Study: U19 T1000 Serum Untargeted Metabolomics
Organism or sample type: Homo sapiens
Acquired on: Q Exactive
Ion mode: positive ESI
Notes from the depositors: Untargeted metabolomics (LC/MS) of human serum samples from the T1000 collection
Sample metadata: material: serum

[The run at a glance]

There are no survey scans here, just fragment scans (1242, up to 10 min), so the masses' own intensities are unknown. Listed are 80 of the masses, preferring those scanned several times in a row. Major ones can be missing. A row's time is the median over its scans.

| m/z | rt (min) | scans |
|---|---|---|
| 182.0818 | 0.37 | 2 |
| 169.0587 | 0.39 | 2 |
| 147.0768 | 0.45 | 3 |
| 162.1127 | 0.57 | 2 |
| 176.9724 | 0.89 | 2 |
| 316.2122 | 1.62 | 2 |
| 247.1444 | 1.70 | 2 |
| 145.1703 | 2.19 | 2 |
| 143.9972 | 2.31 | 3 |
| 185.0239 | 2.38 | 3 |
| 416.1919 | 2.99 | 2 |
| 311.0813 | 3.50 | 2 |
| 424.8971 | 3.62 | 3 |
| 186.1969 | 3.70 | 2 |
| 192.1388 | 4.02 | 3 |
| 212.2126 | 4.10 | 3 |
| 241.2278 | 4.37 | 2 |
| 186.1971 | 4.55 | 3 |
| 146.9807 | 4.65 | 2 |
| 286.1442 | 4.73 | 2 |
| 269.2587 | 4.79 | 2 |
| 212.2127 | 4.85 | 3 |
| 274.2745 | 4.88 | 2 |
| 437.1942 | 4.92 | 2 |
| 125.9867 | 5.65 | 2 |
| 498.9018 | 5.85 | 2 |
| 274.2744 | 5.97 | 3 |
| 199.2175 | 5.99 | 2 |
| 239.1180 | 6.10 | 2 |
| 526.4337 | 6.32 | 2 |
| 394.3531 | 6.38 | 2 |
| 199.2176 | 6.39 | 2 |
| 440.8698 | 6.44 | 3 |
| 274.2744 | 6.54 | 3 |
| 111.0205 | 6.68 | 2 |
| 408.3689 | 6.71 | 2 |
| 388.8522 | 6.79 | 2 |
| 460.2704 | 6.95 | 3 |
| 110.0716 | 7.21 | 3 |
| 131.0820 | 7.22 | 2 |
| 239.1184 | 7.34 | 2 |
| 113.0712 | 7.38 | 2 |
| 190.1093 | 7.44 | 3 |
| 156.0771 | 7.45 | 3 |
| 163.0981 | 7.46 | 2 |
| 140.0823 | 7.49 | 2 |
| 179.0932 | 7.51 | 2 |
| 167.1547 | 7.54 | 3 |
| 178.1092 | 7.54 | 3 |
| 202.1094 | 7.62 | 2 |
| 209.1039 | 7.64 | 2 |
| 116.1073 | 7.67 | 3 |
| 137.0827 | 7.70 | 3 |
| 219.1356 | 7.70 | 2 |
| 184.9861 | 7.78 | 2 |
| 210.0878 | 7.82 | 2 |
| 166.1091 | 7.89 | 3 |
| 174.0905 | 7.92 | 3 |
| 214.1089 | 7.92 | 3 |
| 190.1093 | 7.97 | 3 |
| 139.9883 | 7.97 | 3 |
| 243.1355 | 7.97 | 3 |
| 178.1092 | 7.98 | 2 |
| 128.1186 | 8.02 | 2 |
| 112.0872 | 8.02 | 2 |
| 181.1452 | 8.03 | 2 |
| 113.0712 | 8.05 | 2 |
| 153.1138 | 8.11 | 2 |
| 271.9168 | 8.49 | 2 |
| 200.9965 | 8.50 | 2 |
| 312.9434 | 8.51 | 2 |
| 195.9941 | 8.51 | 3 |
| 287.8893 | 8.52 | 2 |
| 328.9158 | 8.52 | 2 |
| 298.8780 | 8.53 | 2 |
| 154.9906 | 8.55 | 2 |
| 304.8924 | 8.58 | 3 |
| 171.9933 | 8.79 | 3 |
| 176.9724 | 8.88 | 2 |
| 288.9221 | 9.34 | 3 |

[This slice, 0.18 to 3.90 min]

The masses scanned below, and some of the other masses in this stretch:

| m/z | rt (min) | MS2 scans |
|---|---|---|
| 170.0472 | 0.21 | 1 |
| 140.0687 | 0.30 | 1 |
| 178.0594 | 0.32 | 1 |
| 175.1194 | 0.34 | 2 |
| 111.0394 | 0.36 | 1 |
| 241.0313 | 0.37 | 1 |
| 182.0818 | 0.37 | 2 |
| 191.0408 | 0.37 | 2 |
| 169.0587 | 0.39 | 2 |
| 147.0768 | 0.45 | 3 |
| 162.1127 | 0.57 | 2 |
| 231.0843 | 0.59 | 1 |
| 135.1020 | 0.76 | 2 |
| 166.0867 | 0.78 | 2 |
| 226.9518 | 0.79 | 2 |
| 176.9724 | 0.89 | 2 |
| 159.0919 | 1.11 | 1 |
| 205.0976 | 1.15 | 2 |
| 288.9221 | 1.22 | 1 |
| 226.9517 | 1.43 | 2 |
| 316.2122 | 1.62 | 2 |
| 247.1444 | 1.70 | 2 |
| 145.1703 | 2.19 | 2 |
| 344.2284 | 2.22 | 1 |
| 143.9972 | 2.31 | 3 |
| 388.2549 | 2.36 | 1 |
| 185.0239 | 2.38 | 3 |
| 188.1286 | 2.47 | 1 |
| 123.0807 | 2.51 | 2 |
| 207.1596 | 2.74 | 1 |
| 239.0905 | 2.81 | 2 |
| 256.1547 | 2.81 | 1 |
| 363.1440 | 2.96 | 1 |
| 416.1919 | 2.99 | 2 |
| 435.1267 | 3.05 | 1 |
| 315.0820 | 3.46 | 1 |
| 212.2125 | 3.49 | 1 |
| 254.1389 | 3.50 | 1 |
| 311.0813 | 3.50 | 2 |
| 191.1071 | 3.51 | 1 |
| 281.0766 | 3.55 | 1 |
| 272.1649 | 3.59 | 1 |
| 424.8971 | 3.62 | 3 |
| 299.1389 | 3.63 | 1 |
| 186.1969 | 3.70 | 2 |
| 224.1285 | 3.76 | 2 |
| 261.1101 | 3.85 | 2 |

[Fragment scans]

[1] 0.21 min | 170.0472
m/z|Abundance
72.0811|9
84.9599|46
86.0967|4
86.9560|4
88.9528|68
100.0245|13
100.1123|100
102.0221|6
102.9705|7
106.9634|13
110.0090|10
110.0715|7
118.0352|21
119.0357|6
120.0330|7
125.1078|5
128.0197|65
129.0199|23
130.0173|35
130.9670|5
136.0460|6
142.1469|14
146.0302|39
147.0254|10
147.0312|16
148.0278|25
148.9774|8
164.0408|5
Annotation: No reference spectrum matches. No confident formula. By mass alone: 110.0715 C5H8N3+, 72.0811 C4H10N+.

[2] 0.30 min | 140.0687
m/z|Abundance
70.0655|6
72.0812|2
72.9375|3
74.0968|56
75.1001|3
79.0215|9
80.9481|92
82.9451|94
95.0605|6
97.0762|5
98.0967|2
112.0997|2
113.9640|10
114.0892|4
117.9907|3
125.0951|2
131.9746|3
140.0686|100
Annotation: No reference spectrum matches. No confident formula. By mass alone: 95.0605 C5H7N2+, 70.0655 C4H8N+.

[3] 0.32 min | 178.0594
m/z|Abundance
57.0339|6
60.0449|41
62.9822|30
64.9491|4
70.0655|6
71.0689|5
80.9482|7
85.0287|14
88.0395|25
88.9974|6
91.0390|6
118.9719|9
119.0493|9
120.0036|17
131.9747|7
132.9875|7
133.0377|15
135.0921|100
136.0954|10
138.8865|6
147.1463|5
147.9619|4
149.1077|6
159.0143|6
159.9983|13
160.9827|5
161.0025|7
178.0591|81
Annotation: Ion formula probably C6H9N3NaO2+.

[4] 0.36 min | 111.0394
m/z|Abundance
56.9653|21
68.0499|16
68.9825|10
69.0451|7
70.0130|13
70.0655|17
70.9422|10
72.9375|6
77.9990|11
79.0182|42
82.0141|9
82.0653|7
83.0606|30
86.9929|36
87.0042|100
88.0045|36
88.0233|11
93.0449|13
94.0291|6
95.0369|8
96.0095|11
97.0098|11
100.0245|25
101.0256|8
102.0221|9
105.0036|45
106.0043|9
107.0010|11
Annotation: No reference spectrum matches. No confident formula.

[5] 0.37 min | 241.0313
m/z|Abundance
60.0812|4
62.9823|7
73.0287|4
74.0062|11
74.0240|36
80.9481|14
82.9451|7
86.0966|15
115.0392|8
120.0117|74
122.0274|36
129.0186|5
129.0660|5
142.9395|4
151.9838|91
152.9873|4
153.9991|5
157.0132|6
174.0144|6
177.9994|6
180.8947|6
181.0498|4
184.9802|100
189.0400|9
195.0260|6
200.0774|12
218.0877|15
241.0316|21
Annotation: [M+H]+ of C6H12N2O4S2: Cystine, NC(CSSCC(N)C(=O)O)C(=O)O. Likely class: Carboxylic acids and derivatives.
Candidates for C6H12N2O4S2 [M+H]+, with the chance of each: Cystine, NC(CSSCC(N)C(=O)O)C(=O)O (93%); not listed (7%)
Fragment ions: m/z 60.0812 C3H10N+; m/z 74.0062 C2H4NS+; m/z 74.0240 C2H4NO2+; m/z 86.0966 C5H12N+; m/z 115.0392 C5H7O3+; m/z 120.0117 C3H6NO2S+; m/z 122.0274 C3H8NO2S+; m/z 129.0186 C5H5O4+; m/z 129.0660 C5H9N2O2+; m/z 151.9838 C3H6NO2S2+ (C3H7NO2 lost); m/z 153.9991 C3H8NO2S2+ (C3H5NO2 lost); m/z 177.9994 C5H8NO2S2+ (CH5NO2 lost); m/z 195.0260 C5H11N2O2S2+ (CH2O2 lost); m/z 241.0316 C6H13N2O4S2+ precursor

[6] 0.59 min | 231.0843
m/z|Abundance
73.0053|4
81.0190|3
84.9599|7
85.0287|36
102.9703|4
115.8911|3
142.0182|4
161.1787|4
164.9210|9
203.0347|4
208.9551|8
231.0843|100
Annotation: Ion formula probably C8H16NaO6+.
Candidates for C8H16O6 [M+Na]+, with the chance of each: Eleutheroside C, CCOC1OC(CO)C(O)C(O)C1O (18%); 2-(2-hydroxyethoxy)-6-methyloxane-3,4,5-triol, CC1OC(OCCO)C(O)C(O)C1O (6%); not listed (76%)
Fragment ions: m/z 85.0287 C4H5O2+; m/z 231.0843 C8H16NaO6+ precursor

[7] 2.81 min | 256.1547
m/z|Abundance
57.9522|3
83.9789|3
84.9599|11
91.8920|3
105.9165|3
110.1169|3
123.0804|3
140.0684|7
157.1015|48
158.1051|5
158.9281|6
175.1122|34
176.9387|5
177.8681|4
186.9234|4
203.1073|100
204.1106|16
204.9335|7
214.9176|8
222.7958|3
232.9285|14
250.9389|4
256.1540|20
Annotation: Ion C13H22NO4+, likely [M+NH4]+ of C13H18O4; structure open. This scan alone may not settle the call.
Fragment ions: m/z 157.1015 C12H13+; m/z 175.1122 C12H15O+; m/z 203.1073 C13H15O2+ (2 H2O + NH3 lost); m/z 256.1540 C13H22NO4+ precursor

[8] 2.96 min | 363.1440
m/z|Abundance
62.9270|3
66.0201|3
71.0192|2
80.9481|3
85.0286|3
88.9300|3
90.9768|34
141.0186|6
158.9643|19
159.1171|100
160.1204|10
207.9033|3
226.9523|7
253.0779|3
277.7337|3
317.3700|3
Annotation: Ion formula probably C19H23O7+.
Fragment ions: m/z 141.0186 C6H5O4+; m/z 159.1171 C12H15+

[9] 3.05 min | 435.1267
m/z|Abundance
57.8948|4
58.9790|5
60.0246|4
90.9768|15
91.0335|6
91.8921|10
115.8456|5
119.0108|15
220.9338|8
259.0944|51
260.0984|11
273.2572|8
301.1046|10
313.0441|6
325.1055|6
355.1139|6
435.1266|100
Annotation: Ion formula probably C19H24NaO10+.
Fragment ions: m/z 119.0108 C5H4NaO2+; m/z 259.0944 C13H16NaO4+; m/z 301.1046 C15H18NaO5+; m/z 325.1055 C17H18NaO5+; m/z 435.1266 C19H24NaO10+ precursor

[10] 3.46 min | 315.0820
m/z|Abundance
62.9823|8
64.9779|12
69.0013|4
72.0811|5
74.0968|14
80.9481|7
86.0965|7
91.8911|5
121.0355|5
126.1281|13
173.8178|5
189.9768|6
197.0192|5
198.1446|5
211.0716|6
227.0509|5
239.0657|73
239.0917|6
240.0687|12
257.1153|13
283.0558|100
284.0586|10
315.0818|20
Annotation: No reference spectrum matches. No confident formula. Precursor loses CH4O to 283.0558. By mass alone: 86.0965 C5H12N+, 74.0968 C4H12N+.

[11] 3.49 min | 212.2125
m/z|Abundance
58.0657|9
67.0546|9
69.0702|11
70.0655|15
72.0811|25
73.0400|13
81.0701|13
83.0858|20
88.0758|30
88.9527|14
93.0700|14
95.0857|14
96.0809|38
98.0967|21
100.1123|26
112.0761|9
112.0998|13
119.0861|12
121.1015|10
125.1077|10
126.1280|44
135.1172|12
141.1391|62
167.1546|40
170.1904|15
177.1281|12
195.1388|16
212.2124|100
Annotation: Ion C12H26N3+, likely [M+H]+ of C12H25N3; structure open.
Fragment ions: m/z 58.0657 C3H8N+; m/z 67.0546 C5H7+; m/z 69.0702 C5H9+; m/z 70.0655 C4H8N+; m/z 72.0811 C4H10N+; m/z 81.0701 C6H9+; m/z 83.0858 C6H11+; m/z 93.0700 C7H9+; m/z 95.0857 C7H11+; m/z 96.0809 C6H10N+; m/z 98.0967 C6H12N+; m/z 100.1123 C6H14N+; m/z 125.1077 C7H13N2+ (C5H13N lost); m/z 126.1280 C8H16N+ (C4H10N2 lost); m/z 141.1391 C8H17N2+ (C4H9N lost); m/z 167.1546 C10H19N2+ (C2H7N lost); m/z 170.1904 C11H24N+ (CH2N2 lost); m/z 212.2124 C12H26N3+ precursor

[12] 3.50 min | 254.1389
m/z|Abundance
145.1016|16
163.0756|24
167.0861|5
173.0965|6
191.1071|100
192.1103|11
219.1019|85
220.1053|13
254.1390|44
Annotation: [M+NH4]+ of C13H16O4: Ibuprofen carboxy acid, CC(Cc1ccc(C(C)C(=O)O)cc1)C(=O)O. Likely class: Phenylpropanoic acids.
Candidates for C13H16O4 [M+NH4]+, with the chance of each: Ibuprofen carboxy acid, CC(Cc1ccc(C(C)C(=O)O)cc1)C(=O)O (92%); not listed (8%)
Fragment ions: m/z 145.1016 C11H13+; m/z 163.0756 C10H11O2+ (C3H9NO2 lost); m/z 173.0965 C12H13O+; m/z 191.1071 C12H15O2+ (CH5NO2 lost); m/z 219.1019 C13H15O3+ (H2O + NH3 lost); m/z 254.1390 C13H20NO4+ precursor

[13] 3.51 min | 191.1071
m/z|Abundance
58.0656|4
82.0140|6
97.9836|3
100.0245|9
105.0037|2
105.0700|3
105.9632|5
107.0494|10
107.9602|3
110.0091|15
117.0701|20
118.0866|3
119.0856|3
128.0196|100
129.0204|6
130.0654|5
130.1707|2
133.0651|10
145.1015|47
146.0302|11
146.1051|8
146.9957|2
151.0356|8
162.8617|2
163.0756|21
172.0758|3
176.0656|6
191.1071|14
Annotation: Composition C12H15O2+; not identified further. Some main peaks are unassigned, so the spectrum may be mixed.

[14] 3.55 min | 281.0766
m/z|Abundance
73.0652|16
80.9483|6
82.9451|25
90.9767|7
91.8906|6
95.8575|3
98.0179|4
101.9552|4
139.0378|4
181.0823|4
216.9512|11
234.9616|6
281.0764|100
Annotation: Comes out with scan 12, and together they fit one molecule, C13H16O4, as [M+NH4]+ there and [M+2Na-H]+ here. Going by this scan only: Reads as inorganic or metal-containing ion.

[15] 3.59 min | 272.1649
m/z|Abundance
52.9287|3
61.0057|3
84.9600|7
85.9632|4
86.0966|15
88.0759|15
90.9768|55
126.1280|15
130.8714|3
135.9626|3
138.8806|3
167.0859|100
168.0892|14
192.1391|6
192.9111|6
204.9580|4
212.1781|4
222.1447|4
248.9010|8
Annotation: Ion C17H22NO2+, likely [M+H]+ of C17H21NO2; structure open.
Candidates, with the chance of each: Diphenhydramine-N-oxide, C[N+](C)([O-])CCOC(c1ccccc1)c1ccccc1 as [M+H]+ (37%); (4-phenylphenyl)methyl butanoate, CCCC(=O)OCc1ccc(-c2ccccc2)cc1 as [M+NH4]+ (24%); (4-phenylphenyl)methyl 2-methylpropanoate, CC(C)C(=O)OCc1ccc(-c2ccccc2)cc1 as [M+NH4]+ (4%); not listed (35%)
Fragment ions: m/z 86.0966 C5H12N+; m/z 88.0759 C4H10NO+; m/z 126.1280 C8H16N+; m/z 167.0859 C13H11+; m/z 192.1391 C12H18NO+ (C5H4O lost)

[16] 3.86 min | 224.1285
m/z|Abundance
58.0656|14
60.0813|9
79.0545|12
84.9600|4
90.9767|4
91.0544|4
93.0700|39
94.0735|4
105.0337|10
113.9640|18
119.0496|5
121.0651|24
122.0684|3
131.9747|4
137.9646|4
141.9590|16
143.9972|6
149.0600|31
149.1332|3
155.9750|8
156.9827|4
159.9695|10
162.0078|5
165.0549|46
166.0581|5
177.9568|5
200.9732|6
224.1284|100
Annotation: Ion formula probably C12H18NO3+.
Fragment ions: m/z 58.0656 C3H8N+; m/z 60.0813 C3H10N+; m/z 79.0545 C6H7+; m/z 91.0544 C7H7+; m/z 93.0700 C7H9+; m/z 105.0337 C7H5O+; m/z 119.0496 C8H7O+; m/z 121.0651 C8H9O+; m/z 149.0600 C9H9O2+ (C3H9NO lost); m/z 149.1332 C11H17+ (CHNO3 lost); m/z 165.0549 C9H9O3+ (C3H9N lost); m/z 224.1284 C12H18NO3+ precursor

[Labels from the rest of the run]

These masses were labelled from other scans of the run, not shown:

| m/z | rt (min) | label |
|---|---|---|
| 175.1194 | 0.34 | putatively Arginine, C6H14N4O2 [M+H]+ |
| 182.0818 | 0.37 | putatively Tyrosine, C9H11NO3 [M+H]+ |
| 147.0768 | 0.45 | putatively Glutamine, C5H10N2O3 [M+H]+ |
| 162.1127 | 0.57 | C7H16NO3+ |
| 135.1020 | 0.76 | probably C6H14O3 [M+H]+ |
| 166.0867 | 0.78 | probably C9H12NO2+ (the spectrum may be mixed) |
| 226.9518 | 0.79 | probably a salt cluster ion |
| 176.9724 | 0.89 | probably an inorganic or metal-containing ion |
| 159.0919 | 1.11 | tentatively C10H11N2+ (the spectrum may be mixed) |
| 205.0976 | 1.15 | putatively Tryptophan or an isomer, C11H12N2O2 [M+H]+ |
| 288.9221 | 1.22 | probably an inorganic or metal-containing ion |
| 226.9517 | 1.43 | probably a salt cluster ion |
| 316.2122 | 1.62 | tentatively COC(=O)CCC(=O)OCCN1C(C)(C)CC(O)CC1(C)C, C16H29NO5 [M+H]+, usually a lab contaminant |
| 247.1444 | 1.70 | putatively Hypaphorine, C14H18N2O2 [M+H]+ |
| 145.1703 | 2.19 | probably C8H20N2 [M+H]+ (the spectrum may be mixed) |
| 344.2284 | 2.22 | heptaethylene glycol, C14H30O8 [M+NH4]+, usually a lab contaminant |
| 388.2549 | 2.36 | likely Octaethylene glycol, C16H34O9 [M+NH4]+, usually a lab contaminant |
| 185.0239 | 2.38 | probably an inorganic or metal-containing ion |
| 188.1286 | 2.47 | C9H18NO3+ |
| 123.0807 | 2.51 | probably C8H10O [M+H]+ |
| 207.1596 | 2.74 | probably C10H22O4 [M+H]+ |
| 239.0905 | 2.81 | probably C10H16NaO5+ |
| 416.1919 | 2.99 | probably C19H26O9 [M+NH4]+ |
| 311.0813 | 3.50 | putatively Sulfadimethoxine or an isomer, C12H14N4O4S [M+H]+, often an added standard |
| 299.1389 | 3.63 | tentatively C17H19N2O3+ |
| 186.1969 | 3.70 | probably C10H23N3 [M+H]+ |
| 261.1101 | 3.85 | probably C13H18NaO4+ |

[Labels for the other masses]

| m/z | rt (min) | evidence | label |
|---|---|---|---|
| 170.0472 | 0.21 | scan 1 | unknown |
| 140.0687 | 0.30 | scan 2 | unknown |
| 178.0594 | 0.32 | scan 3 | tentatively C6H9N3NaO2+ |
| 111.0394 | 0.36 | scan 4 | unknown |
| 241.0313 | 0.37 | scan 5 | Cystine, C6H12N2O4S2 [M+H]+ |
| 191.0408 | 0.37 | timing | probably [M+2Na-H]+ of the molecule that gives 147.0768 (putatively Glutamine) |
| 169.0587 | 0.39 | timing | probably [M+Na]+ of the molecule that gives 147.0768 (putatively Glutamine) |
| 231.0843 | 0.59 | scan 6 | tentatively C8H16NaO6+ |
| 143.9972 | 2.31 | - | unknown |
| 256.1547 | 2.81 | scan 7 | probably C13H18O4 [M+NH4]+ |
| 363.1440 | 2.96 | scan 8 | tentatively C19H23O7+ |
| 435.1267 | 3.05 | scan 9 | tentatively C19H24NaO10+ |
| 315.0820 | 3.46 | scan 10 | unknown |
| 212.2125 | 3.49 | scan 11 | probably C12H25N3 [M+H]+ |
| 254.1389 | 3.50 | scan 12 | Ibuprofen carboxy acid, C13H16O4 [M+NH4]+ |
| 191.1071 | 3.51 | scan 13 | probably C12H15O2+ (the spectrum may be mixed) |
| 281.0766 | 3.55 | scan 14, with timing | probably [M+2Na-H]+ of the molecule that gives 254.1389 (Ibuprofen carboxy acid) |
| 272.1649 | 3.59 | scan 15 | probably C17H21NO2 [M+H]+ |
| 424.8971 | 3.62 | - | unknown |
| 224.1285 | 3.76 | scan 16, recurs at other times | tentatively C12H18NO3+ (perhaps background, or a peak's tail) |

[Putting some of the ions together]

- At 0.45 min, 3 masses probably come from one molecule, putatively Glutamine (C5H10N2O3): 147.0768 [M+H]+, 169.0587 [M+Na]+ and 191.0408 [M+2Na-H]+.
- At 3.50 min, 2 masses probably come from one molecule, Ibuprofen carboxy acid (C13H16O4): 254.1389 [M+NH4]+ and 281.0766 [M+2Na-H]+.